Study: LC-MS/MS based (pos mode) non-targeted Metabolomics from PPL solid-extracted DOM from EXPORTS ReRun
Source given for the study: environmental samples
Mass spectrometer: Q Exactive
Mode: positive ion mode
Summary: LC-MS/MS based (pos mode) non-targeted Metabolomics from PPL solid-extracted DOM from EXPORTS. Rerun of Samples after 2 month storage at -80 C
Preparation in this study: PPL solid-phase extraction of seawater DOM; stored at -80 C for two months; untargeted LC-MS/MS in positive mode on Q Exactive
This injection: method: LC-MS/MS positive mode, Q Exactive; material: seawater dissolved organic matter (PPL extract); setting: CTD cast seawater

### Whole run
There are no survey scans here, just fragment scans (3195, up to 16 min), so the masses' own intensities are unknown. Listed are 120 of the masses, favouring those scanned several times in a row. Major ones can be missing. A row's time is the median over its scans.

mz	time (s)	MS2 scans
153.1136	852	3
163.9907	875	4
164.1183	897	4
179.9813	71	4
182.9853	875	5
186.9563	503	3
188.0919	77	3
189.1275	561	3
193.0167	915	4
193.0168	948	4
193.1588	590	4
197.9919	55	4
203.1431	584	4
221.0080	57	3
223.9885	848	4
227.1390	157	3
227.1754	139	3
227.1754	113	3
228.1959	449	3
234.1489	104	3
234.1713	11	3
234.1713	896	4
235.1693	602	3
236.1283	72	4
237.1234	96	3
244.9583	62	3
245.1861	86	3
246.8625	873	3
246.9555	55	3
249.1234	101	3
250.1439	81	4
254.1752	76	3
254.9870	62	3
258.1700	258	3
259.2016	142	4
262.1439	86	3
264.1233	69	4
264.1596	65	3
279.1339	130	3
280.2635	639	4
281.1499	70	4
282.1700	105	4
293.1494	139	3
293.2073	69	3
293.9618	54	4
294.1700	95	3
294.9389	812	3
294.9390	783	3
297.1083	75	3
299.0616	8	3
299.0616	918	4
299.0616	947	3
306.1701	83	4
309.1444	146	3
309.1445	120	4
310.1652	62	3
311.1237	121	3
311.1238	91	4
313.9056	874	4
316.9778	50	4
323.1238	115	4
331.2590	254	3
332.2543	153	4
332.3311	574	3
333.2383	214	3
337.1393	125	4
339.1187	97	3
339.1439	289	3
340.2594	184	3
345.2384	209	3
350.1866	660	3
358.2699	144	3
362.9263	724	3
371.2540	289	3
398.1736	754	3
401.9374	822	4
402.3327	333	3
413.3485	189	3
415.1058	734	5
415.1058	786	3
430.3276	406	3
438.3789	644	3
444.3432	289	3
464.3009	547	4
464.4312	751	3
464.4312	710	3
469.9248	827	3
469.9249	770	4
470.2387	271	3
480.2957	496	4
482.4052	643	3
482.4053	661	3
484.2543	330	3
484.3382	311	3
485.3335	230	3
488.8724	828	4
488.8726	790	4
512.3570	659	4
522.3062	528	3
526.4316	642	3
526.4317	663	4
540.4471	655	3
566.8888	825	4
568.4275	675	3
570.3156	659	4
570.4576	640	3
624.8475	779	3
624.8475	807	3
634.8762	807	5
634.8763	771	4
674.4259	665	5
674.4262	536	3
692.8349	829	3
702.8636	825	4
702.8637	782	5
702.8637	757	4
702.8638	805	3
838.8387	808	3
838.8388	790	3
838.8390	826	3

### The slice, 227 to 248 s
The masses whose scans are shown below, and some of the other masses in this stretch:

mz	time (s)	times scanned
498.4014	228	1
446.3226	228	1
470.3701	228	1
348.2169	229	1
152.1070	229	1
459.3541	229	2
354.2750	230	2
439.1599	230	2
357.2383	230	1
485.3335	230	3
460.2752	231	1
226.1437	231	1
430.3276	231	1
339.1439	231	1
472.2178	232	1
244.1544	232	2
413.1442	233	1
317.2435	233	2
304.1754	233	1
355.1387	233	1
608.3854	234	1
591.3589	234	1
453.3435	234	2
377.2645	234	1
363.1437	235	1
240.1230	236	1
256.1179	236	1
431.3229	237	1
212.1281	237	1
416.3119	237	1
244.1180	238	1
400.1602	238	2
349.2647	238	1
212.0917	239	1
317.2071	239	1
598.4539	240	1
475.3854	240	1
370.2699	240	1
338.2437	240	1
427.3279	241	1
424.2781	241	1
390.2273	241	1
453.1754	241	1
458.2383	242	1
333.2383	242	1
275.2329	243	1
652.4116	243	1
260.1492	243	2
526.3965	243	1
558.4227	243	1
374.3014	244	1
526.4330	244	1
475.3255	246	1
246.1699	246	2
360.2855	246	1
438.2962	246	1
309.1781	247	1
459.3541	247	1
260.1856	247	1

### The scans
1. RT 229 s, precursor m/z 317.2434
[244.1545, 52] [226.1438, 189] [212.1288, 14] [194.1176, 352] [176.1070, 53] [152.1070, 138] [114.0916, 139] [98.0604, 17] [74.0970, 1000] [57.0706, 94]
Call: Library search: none. Ranked ion formulas (unconfirmed): C16H33N2O4+ 0.52. If right, neutral C16H32N2O4, [M+H]+. If C16H33N2O4+: assigned ions: 244.1545 C12H22NO4+, 152.1070 C9H14NO+, 114.0916 C6H12NO+, 74.0970 C4H12N+, 57.0706 C4H9+.

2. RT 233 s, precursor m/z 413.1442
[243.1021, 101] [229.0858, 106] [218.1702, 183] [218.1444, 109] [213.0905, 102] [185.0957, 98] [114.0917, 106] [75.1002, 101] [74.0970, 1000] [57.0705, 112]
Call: Composition C19H25O10+; not identified further. A better scan would help confirm this. Some main peaks are unassigned, so the spectrum may be mixed.

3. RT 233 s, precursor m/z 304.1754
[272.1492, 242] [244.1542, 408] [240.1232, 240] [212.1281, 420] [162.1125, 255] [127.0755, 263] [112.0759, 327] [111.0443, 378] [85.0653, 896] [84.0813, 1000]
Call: Composition C14H26NO6+; not identified further.
Peak assignments: m/z 272.1492 C13H22NO5+ (CH4O lost); m/z 244.1542 C12H22NO4+ (C2H4O2 lost); m/z 240.1232 C12H18NO4+; m/z 212.1281 C11H18NO3+ (C3H8O3 lost); m/z 162.1125 C7H16NO3+; m/z 127.0755 C7H11O2+; m/z 112.0759 C6H10NO+; m/z 111.0443 C6H7O2+; m/z 85.0653 C5H9O+; m/z 84.0813 C5H10N+

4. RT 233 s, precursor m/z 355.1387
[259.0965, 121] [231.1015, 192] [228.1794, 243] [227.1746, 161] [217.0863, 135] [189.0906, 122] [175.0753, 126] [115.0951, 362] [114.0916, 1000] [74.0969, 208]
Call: Composition C17H23O8+; not identified further. A better scan would help confirm this.

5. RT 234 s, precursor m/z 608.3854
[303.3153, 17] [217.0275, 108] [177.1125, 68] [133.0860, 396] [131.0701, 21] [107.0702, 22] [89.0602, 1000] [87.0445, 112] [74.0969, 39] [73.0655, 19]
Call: HO-PEG13-OH, OCCOCCOCCOCCOCCOCCOCCOCCOCCOCCOCCOCCOCCO; C26H54O14, [M+NH4]+. No standard was run.
Possible structures for C26H54O14 [M+NH4]+ (probability): HO-PEG13-OH, OCCOCCOCCOCCOCCOCCOCCOCCOCCOCCOCCOCCOCCO 0.96; something else 0.04
Peak assignments: m/z 177.1125 C8H17O4+ from *CCOCCOCCOCCO; m/z 133.0860 C6H13O3+ from *CCOCCOCCO; m/z 89.0602 C4H9O2+ from *CCOCCO; m/z 87.0445 C4H7O2+

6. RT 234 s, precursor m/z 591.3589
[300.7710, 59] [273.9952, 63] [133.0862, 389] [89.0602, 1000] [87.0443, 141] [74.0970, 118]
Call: Appears at about the same time as scan 5, and the two masses fit one molecule, C26H54O14, as [M+NH4]+ there and [M+H]+ here. HO-PEG13-OH, OCCOCCOCCOCCOCCOCCOCCOCCOCCOCCOCCOCCOCCO; C26H54O14, [M+H]+. No standard was run. Class: Organooxygen compounds.
Possible structures for C26H54O14 [M+H]+ (probability): HO-PEG13-OH, OCCOCCOCCOCCOCCOCCOCCOCCOCCOCCOCCOCCOCCO 0.95; something else 0.05
Peak assignments: m/z 133.0862 C6H13O3+ from *CCOCCOCCO; m/z 89.0602 C4H9O2+ from *CCOCCO; m/z 87.0443 C4H7O2+

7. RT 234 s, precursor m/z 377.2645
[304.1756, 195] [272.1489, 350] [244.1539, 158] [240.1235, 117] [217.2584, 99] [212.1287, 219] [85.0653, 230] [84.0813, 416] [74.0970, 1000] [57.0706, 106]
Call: Best ion formula, uncertain: C18H37N2O6+.
Peak assignments: m/z 304.1756 C14H26NO6+ (C4H11N lost); m/z 85.0653 C5H9O+; m/z 84.0813 C5H10N+; m/z 74.0970 C4H12N+; m/z 57.0706 C4H9+

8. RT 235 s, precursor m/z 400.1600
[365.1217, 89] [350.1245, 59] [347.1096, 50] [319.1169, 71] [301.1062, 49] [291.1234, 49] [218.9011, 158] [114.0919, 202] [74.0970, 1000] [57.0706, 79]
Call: Best ion formula, uncertain: C18H26NO9+.
Peak assignments: m/z 350.1245 C17H20NO7+; m/z 291.1234 C16H19O5+; m/z 114.0919 C6H12NO+; m/z 74.0970 C4H12N+; m/z 57.0706 C4H9+

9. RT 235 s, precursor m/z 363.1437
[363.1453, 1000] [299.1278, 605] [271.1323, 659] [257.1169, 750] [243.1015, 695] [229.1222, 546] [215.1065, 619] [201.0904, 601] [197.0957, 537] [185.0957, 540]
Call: Ion C19H23O7+, likely [M+H]+ of C19H22O7; structure open.
Possible structures for C19H22O7 [M+H]+ (probability): Nagilactone C, CC(C)c1oc(=O)cc2c1C(O)C1OC(=O)C3(C)C(O)C4OC4C2(C)C13 0.14; something else 0.86
Peak assignments: m/z 363.1453 C19H23O7+ precursor; m/z 299.1278 C18H19O4+ (CH2O2 + H2O lost); m/z 243.1015 C15H15O3+; m/z 229.1222 C15H17O2+; m/z 215.1065 C14H15O2+; m/z 197.0957 C14H13O+; m/z 185.0957 C13H13O+

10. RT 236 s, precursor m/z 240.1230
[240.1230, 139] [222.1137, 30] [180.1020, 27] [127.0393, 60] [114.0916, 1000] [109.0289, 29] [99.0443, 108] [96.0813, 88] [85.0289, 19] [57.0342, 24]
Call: Composition C12H18NO4+; not identified further.
Peak assignments: m/z 240.1230 C12H18NO4+ precursor; m/z 127.0393 C6H7O3+; m/z 114.0916 C6H12NO+; m/z 99.0443 C5H7O2+; m/z 96.0813 C6H10N+

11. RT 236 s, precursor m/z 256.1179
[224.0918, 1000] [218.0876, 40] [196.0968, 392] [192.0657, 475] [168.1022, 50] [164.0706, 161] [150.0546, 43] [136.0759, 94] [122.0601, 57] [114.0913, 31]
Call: Ion C12H18NO5+, likely [M+H]+ of C12H17NO5; structure open.
Possible structures for C12H17NO5 [M+H]+ (probability): COC(=O)CCC1(C)C=C(CC(=O)OC)NC1=O 0.08; COC(=O)C=C1CNC(=O)C1(C)CCC(=O)OC 0.06; COC(=O)CCC1C(=O)NC2(C)OC(=O)CC12C 0.04; something else 0.82
Peak assignments: m/z 224.0918 C11H14NO4+ (CH4O lost); m/z 196.0968 C10H14NO3+ (C2H4O2 lost); m/z 192.0657 C10H10NO3+; m/z 168.1022 C9H14NO2+ (C3H4O3 lost); m/z 164.0706 C9H10NO2+ (C3H8O3 lost); m/z 150.0546 C8H8NO2+; m/z 136.0759 C8H10NO+; m/z 122.0601 C7H8NO+

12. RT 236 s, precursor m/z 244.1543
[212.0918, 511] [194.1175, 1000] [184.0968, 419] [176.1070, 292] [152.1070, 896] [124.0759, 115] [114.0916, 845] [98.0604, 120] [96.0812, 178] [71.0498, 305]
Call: Composition C12H22NO4+; not identified further.
Peak assignments: m/z 194.1175 C11H16NO2+; m/z 184.0968 C9H14NO3+ (C3H8O lost); m/z 176.1070 C11H14NO+; m/z 152.1070 C9H14NO+ (C3H8O3 lost); m/z 124.0759 C7H10NO+; m/z 114.0916 C6H12NO+; m/z 98.0604 C5H8NO+; m/z 96.0812 C6H10N+; m/z 71.0498 C4H7O+

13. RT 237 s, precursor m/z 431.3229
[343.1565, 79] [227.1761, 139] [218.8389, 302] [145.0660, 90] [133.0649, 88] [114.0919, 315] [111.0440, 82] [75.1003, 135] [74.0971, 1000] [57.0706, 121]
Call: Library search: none. Formula: undetermined. Fragments with one fitting formula: 133.0649 C9H9O+, 114.0919 C6H12NO+, 111.0440 C6H7O2+, 74.0971 C4H12N+.

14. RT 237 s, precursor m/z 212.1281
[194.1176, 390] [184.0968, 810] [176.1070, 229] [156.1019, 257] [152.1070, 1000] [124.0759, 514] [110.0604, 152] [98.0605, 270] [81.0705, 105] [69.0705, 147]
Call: Composition C11H18NO3+; not identified further.
Peak assignments: m/z 194.1176 C11H16NO2+ (H2O lost); m/z 184.0968 C9H14NO3+ (C2H4 lost); m/z 176.1070 C11H14NO+ (2 H2O lost); m/z 156.1019 C8H14NO2+ (C3H4O lost); m/z 152.1070 C9H14NO+ (C2H4O2 lost); m/z 124.0759 C7H10NO+ (C4H8O2 lost); m/z 110.0604 C6H8NO+; m/z 98.0605 C5H8NO+; m/z 81.0705 C6H9+; m/z 69.0705 C5H9+

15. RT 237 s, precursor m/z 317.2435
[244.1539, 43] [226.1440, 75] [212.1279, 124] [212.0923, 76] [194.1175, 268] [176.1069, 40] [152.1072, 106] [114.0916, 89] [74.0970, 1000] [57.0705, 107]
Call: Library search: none. Ranked ion formulas (unconfirmed): C16H33N2O4+ 0.23. Fragments with one fitting formula: 114.0916 C6H12NO+, 74.0970 C4H12N+.

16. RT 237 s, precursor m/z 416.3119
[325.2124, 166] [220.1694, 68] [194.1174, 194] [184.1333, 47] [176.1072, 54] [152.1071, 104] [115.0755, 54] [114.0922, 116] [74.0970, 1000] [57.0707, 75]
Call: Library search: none. Ranked ion formulas (unconfirmed): C21H42N3O5+ 0.14. Fragments with one fitting formula: 152.1071 C9H14NO+, 115.0755 C6H11O2+, 74.0970 C4H12N+.

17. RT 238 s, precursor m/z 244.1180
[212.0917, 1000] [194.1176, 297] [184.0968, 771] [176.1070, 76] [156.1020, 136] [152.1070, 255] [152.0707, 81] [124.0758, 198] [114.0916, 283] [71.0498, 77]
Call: Ion C11H18NO5+, likely [M+H]+ of C11H17NO5; structure open. Class: Carboxylic acids and derivatives.
Peak assignments: m/z 212.0917 C10H14NO4+ (CH4O lost); m/z 184.0968 C9H14NO3+ (C2H4O2 lost); m/z 156.1020 C8H14NO2+ (C3H4O3 lost); m/z 152.1070 C9H14NO+ (C2H4O4 lost); m/z 152.0707 C8H10NO2+ (C3H8O3 lost); m/z 124.0758 C7H10NO+; m/z 114.0916 C6H12NO+; m/z 71.0498 C4H7O+

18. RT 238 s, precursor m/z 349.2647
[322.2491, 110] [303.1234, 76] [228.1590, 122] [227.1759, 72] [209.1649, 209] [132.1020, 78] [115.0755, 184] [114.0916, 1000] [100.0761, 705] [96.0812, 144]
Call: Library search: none. Formula: undetermined. Fragments with one fitting formula: 132.1020 C6H14NO2+, 115.0755 C6H11O2+, 114.0916 C6H12NO+, 100.0761 C5H10NO+, 96.0812 C6H10N+.

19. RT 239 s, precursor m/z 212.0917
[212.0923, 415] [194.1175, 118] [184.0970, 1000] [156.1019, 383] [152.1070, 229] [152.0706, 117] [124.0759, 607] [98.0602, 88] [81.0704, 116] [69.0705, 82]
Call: Composition C10H14NO4+; not identified further.
Peak assignments: m/z 212.0923 C10H14NO4+ precursor; m/z 184.0970 C9H14NO3+ (CO lost); m/z 156.1019 C8H14NO2+ (C2O2 lost); m/z 152.0706 C8H10NO2+ (C2H4O2 lost); m/z 124.0759 C7H10NO+ (C3H4O3 lost); m/z 98.0602 C5H8NO+; m/z 81.0704 C6H9+; m/z 69.0705 C5H9+

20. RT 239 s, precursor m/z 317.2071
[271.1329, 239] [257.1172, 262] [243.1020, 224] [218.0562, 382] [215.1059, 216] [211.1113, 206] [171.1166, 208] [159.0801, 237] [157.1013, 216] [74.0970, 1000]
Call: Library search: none. Formula: undetermined. Fragments with one fitting formula: 74.0970 C4H12N+.

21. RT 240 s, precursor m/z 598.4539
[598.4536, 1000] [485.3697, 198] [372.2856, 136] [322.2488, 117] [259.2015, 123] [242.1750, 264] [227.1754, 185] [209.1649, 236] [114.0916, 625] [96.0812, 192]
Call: Ion C31H60N5O6+, likely [M+H]+ of C31H59N5O6; structure open.
Possible structures for C31H59N5O6 [M+H]+ (probability): COC(=O)CCCCCNC(=O)CCCCCNC(=O)CCCCCNC(=O)CCCCCNC(=O)CCCCCN (in silico) 0.18; something else 0.82
Peak assignments: m/z 598.4536 C31H60N5O6+ precursor; m/z 259.2015 C13H27N2O3+; m/z 242.1750 C13H24NO3+; m/z 227.1754 C12H23N2O2+; m/z 209.1649 C12H21N2O+; m/z 114.0916 C6H12NO+; m/z 96.0812 C6H10N+

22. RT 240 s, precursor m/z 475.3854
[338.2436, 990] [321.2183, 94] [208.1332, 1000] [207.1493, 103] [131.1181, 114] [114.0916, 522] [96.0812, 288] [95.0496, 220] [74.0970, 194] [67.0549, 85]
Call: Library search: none. Formula: undetermined. Fragments with one fitting formula: 131.1181 C6H15N2O+, 114.0916 C6H12NO+, 96.0812 C6H10N+, 95.0496 C6H7O+, 74.0970 C4H12N+, 67.0549 C5H7+.

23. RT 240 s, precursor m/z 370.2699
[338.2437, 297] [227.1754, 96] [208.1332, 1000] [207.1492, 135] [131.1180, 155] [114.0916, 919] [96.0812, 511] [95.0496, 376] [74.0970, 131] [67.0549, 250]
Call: Ion C19H36N3O4+, likely [M+H]+ of C19H35N3O4; structure open.
Peak assignments: m/z 227.1754 C12H23N2O2+; m/z 208.1332 C12H18NO2+; m/z 207.1492 C12H19N2O+; m/z 131.1180 C6H15N2O+; m/z 114.0916 C6H12NO+; m/z 96.0812 C6H10N+; m/z 95.0496 C6H7O+; m/z 74.0970 C4H12N+; m/z 67.0549 C5H7+

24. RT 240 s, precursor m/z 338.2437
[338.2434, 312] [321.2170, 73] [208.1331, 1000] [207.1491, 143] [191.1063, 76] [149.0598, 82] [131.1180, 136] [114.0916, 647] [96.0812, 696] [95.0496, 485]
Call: Composition C18H32N3O3+; not identified further.
Peak assignments: m/z 338.2434 C18H32N3O3+ precursor; m/z 208.1331 C12H18NO2+; m/z 207.1491 C12H19N2O+; m/z 191.1063 C12H15O2+; m/z 149.0598 C9H9O2+; m/z 131.1180 C6H15N2O+; m/z 114.0916 C6H12NO+; m/z 96.0812 C6H10N+; m/z 95.0496 C6H7O+

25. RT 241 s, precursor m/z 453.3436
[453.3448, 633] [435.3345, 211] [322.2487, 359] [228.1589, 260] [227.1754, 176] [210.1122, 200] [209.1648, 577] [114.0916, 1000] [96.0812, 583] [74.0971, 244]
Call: Composition C24H45N4O4+; not identified further. Class: Lactams.
Peak assignments: m/z 453.3448 C24H45N4O4+ precursor; m/z 435.3345 C24H43N4O3+ (H2O lost); m/z 227.1754 C12H23N2O2+; m/z 210.1122 C11H16NO3+; m/z 209.1648 C12H21N2O+; m/z 114.0916 C6H12NO+; m/z 96.0812 C6H10N+; m/z 74.0971 C4H12N+

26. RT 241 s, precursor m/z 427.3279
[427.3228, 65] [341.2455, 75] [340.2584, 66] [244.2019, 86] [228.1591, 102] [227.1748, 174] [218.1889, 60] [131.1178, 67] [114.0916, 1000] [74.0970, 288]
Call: Ion C22H43N4O4+, likely [M+H]+ of C22H42N4O4; structure open.
Possible structures for C22H42N4O4 [M+H]+ (probability): CCCC(=O)NCCCCCC(=O)NCCCCCC(=O)NCCCCCC(N)=O (in silico) 0.16; something else 0.84
Peak assignments: m/z 341.2455 C18H33N2O4+ (C4H10N2 lost); m/z 244.2019 C12H26N3O2+; m/z 131.1178 C6H15N2O+; m/z 114.0916 C6H12NO+; m/z 74.0970 C4H12N+

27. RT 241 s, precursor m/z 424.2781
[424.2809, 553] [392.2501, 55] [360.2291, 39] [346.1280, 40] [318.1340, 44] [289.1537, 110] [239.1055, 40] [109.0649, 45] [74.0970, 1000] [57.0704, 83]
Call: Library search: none. Formula: undetermined. Fragments with one fitting formula: 74.0970 C4H12N+, 57.0704 C4H9+.

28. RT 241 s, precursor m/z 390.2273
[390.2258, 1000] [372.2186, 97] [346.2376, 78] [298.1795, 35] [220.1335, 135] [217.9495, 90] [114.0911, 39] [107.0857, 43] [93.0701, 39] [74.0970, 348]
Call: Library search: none. Ranked ion formulas (unconfirmed): C22H32NO5+ 0.94. If C22H32NO5+: fragments: 372.2186 C22H30NO4+, 220.1335 C13H18NO2+, 114.0911 C6H12NO+, 107.0857 C8H11+, 93.0701 C7H9+, 74.0970 C4H12N+. Losses from the precursor: H2O to 372.2186, CO2 to 346.2376.

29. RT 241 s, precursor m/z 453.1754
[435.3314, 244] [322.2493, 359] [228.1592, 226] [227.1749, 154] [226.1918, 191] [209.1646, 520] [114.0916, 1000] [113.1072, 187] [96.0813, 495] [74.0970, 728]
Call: Best ion formula, uncertain: C22H29O10+. This ion alone may not settle the call. Some main peaks are unassigned, so the spectrum may be mixed.

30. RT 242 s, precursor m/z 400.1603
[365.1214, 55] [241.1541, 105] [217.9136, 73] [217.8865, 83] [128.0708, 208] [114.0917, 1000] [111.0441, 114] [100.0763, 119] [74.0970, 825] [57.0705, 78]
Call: Best ion formula, uncertain: C18H26NO9+. A better scan would help confirm this.
Peak assignments: m/z 128.0708 C6H10NO2+; m/z 114.0917 C6H12NO+; m/z 111.0441 C6H7O2+; m/z 100.0763 C5H10NO+; m/z 74.0970 C4H12N+; m/z 57.0705 C4H9+

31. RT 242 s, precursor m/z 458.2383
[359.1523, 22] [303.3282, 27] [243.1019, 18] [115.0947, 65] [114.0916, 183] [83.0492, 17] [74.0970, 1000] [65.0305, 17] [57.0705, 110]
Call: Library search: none. Ranked ion formulas (unconfirmed): C22H36NO9+ 0.81. Fragments with one fitting formula: 114.0916 C6H12NO+, 74.0970 C4H12N+, 57.0705 C4H9+.

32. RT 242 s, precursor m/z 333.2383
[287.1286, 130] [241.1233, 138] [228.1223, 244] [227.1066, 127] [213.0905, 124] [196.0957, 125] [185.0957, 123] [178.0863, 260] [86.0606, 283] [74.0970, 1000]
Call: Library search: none. Ranked ion formulas (unconfirmed): C16H33N2O5+ 0.16. Fragments with one fitting formula: 86.0606 C4H8NO+, 74.0970 C4H12N+.

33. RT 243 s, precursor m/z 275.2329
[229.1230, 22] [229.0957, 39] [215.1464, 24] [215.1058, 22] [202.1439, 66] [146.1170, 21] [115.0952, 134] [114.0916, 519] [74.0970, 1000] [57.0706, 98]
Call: Tentatively 6-(octanoylamino)hexanoic acid, CCCCCCCC(=O)NCCCCCC(=O)O or a related isomer (C14H27NO3, [M+NH4]+).
Possible structures for C14H27NO3 [M+NH4]+ (probability): 6-(octanoylamino)hexanoic acid, CCCCCCCC(=O)NCCCCCC(=O)O 0.18; 7-(heptylamino)-7-oxoheptanoic acid, CCCCCCCNC(=O)CCCCCC(=O)O 0.04; something else 0.78
Peak assignments: m/z 202.1439 C10H20NO3+ (C4H11N lost); m/z 114.0916 C6H12NO+; m/z 74.0970 C4H12N+; m/z 57.0706 C4H9+

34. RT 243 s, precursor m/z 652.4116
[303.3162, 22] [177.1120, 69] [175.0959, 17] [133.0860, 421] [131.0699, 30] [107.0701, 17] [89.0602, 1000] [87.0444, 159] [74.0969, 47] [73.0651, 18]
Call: Tentative: HO-PEG14-OH (C28H58O15, [M+NH4]+), OCCOCCOCCOCCOCCOCCOCCOCCOCCOCCOCCOCCOCCOCCO, or a close isomer.
Peak assignments: m/z 177.1120 C8H17O4+; m/z 133.0860 C6H13O3+; m/z 131.0699 C6H11O3+; m/z 89.0602 C4H9O2+; m/z 87.0444 C4H7O2+; m/z 73.0651 C4H9O+

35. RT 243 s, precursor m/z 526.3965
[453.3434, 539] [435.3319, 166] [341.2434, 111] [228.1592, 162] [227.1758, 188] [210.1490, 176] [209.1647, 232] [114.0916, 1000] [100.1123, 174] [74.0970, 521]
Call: Best ion formula, uncertain: C27H52N5O5+. A better scan would help confirm this.
Possible structures for C27H51N5O5 [M+H]+ (probability): CCC(=O)NCCCCCC(=O)NCCCCCC(=O)NCCCCCC(=O)NCCCCCC(N)=O (in silico) 0.12; something else 0.88
Peak assignments: m/z 341.2434 C16H31N5O3+•; m/z 228.1592 C12H22NO3+; m/z 227.1758 C12H23N2O2+; m/z 210.1490 C12H20NO2+; m/z 209.1647 C12H21N2O+; m/z 114.0916 C6H12NO+; m/z 100.1123 C6H14N+; m/z 74.0970 C4H12N+

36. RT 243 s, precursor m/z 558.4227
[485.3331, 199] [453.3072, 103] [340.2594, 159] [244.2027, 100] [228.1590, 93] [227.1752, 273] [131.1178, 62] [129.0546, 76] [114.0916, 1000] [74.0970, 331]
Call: Best ion formula, uncertain: C28H56N5O6+.
Possible structures for C28H52N4O6 [M+NH4]+ (probability): CC(C)(C)OC(=O)CCCCC(=O)NCCCCCC(=O)NCCCCCC(=O)NCCCCCC(N)=O (in silico) 0.13; something else 0.87
Peak assignments: m/z 244.2027 C12H26N3O2+; m/z 227.1752 C12H23N2O2+; m/z 131.1178 C6H15N2O+; m/z 129.0546 C6H9O3+; m/z 114.0916 C6H12NO+; m/z 74.0970 C4H12N+

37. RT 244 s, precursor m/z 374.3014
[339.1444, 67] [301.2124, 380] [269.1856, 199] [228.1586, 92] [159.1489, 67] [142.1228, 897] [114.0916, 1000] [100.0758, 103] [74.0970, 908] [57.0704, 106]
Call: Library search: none. Ranked ion formulas (unconfirmed): C19H40N3O4+ 0.12. Fragments with one fitting formula: 142.1228 C8H16NO+, 114.0916 C6H12NO+, 100.0758 C5H10NO+, 74.0970 C4H12N+, 57.0704 C4H9+.

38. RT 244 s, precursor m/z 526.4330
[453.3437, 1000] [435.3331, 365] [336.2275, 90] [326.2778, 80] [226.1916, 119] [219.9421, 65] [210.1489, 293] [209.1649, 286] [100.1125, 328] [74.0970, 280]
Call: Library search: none. Formula: undetermined. Fragments with one fitting formula: 100.1125 C6H14N+, 74.0970 C4H12N+.

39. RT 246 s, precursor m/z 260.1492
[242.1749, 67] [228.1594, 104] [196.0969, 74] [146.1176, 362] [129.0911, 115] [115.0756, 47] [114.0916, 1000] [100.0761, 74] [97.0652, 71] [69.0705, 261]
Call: [M+H]+ of C12H21NO5, probably 6-(5-carboxypentylamino)-6-oxohexanoic acid, O=C(O)CCCCCNC(=O)CCCCC(=O)O.
Possible structures for C12H21NO5 [M+H]+ (probability): 6-(5-carboxypentylamino)-6-oxohexanoic acid, O=C(O)CCCCCNC(=O)CCCCC(=O)O 0.74; something else 0.26
Peak assignments: m/z 196.0969 C10H14NO3+; m/z 146.1176 C7H16NO2+; m/z 129.0911 C7H13O2+; m/z 115.0756 C6H11O2+ from *CCCCCC(=O)O; m/z 114.0916 C6H12NO+; m/z 100.0761 C5H10NO+; m/z 97.0652 C6H9O+; m/z 69.0705 C5H9+

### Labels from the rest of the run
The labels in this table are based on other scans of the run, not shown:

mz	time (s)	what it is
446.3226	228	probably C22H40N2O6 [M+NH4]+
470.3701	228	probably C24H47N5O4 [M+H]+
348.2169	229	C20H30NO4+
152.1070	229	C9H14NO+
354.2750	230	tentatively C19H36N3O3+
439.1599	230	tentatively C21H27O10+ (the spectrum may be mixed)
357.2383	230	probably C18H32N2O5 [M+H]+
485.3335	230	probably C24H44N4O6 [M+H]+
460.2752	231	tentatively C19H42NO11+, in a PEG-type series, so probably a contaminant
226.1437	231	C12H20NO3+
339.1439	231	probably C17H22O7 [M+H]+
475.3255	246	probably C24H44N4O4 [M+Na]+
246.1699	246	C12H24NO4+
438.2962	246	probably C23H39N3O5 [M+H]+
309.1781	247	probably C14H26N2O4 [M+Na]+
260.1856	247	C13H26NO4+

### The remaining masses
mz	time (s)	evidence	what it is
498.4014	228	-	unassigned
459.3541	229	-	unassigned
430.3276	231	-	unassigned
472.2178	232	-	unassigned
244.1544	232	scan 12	C12H22NO4+
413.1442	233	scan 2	probably C19H25O10+ (the spectrum may be mixed)
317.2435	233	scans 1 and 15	unassigned
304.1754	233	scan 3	C14H26NO6+
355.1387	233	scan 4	probably C17H23O8+
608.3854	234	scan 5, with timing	probably [M+NH4]+ of the molecule that gives 591.3589 (HO-PEG13-OH), usually a lab contaminant
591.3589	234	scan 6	HO-PEG13-OH, C26H54O14 [M+H]+, usually a lab contaminant
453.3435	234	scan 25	C24H45N4O4+
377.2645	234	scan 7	tentatively C18H37N2O6+
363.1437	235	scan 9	probably C19H22O7 [M+H]+
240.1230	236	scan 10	C12H18NO4+
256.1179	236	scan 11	probably C12H17NO5 [M+H]+
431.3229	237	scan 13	unassigned
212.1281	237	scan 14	C11H18NO3+
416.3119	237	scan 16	unassigned
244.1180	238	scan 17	probably C11H17NO5 [M+H]+
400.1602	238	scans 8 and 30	tentatively C18H26NO9+
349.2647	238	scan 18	unassigned
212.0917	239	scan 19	C10H14NO4+
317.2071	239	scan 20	unassigned
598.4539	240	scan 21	probably C31H59N5O6 [M+H]+
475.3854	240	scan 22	unassigned
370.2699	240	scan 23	probably C19H35N3O4 [M+H]+
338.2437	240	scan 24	C18H32N3O3+
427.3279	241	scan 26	probably C22H42N4O4 [M+H]+
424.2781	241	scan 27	unassigned
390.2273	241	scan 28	unassigned
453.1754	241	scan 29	tentatively C22H29O10+ (the spectrum may be mixed)
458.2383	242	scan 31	unassigned
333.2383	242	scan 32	unassigned
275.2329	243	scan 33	tentatively 6-(octanoylamino)hexanoic acid or an isomer, C14H27NO3 [M+NH4]+
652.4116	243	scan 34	tentatively HO-PEG14-OH or an isomer, C28H58O15 [M+NH4]+, usually a lab contaminant
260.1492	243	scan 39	likely 6-(5-carboxypentylamino)-6-oxohexanoic acid, C12H21NO5 [M+H]+, usually a lab contaminant
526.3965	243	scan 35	tentatively C27H52N5O5+
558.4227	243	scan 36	tentatively C28H56N5O6+
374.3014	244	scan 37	unassigned
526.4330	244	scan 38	unassigned
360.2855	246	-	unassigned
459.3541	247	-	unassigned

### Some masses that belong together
- At 234 s, 2 masses probably come from one molecule, HO-PEG13-OH (C26H54O14), usually a lab contaminant: 591.3589 [M+H]+ and 608.3854 [M+NH4]+.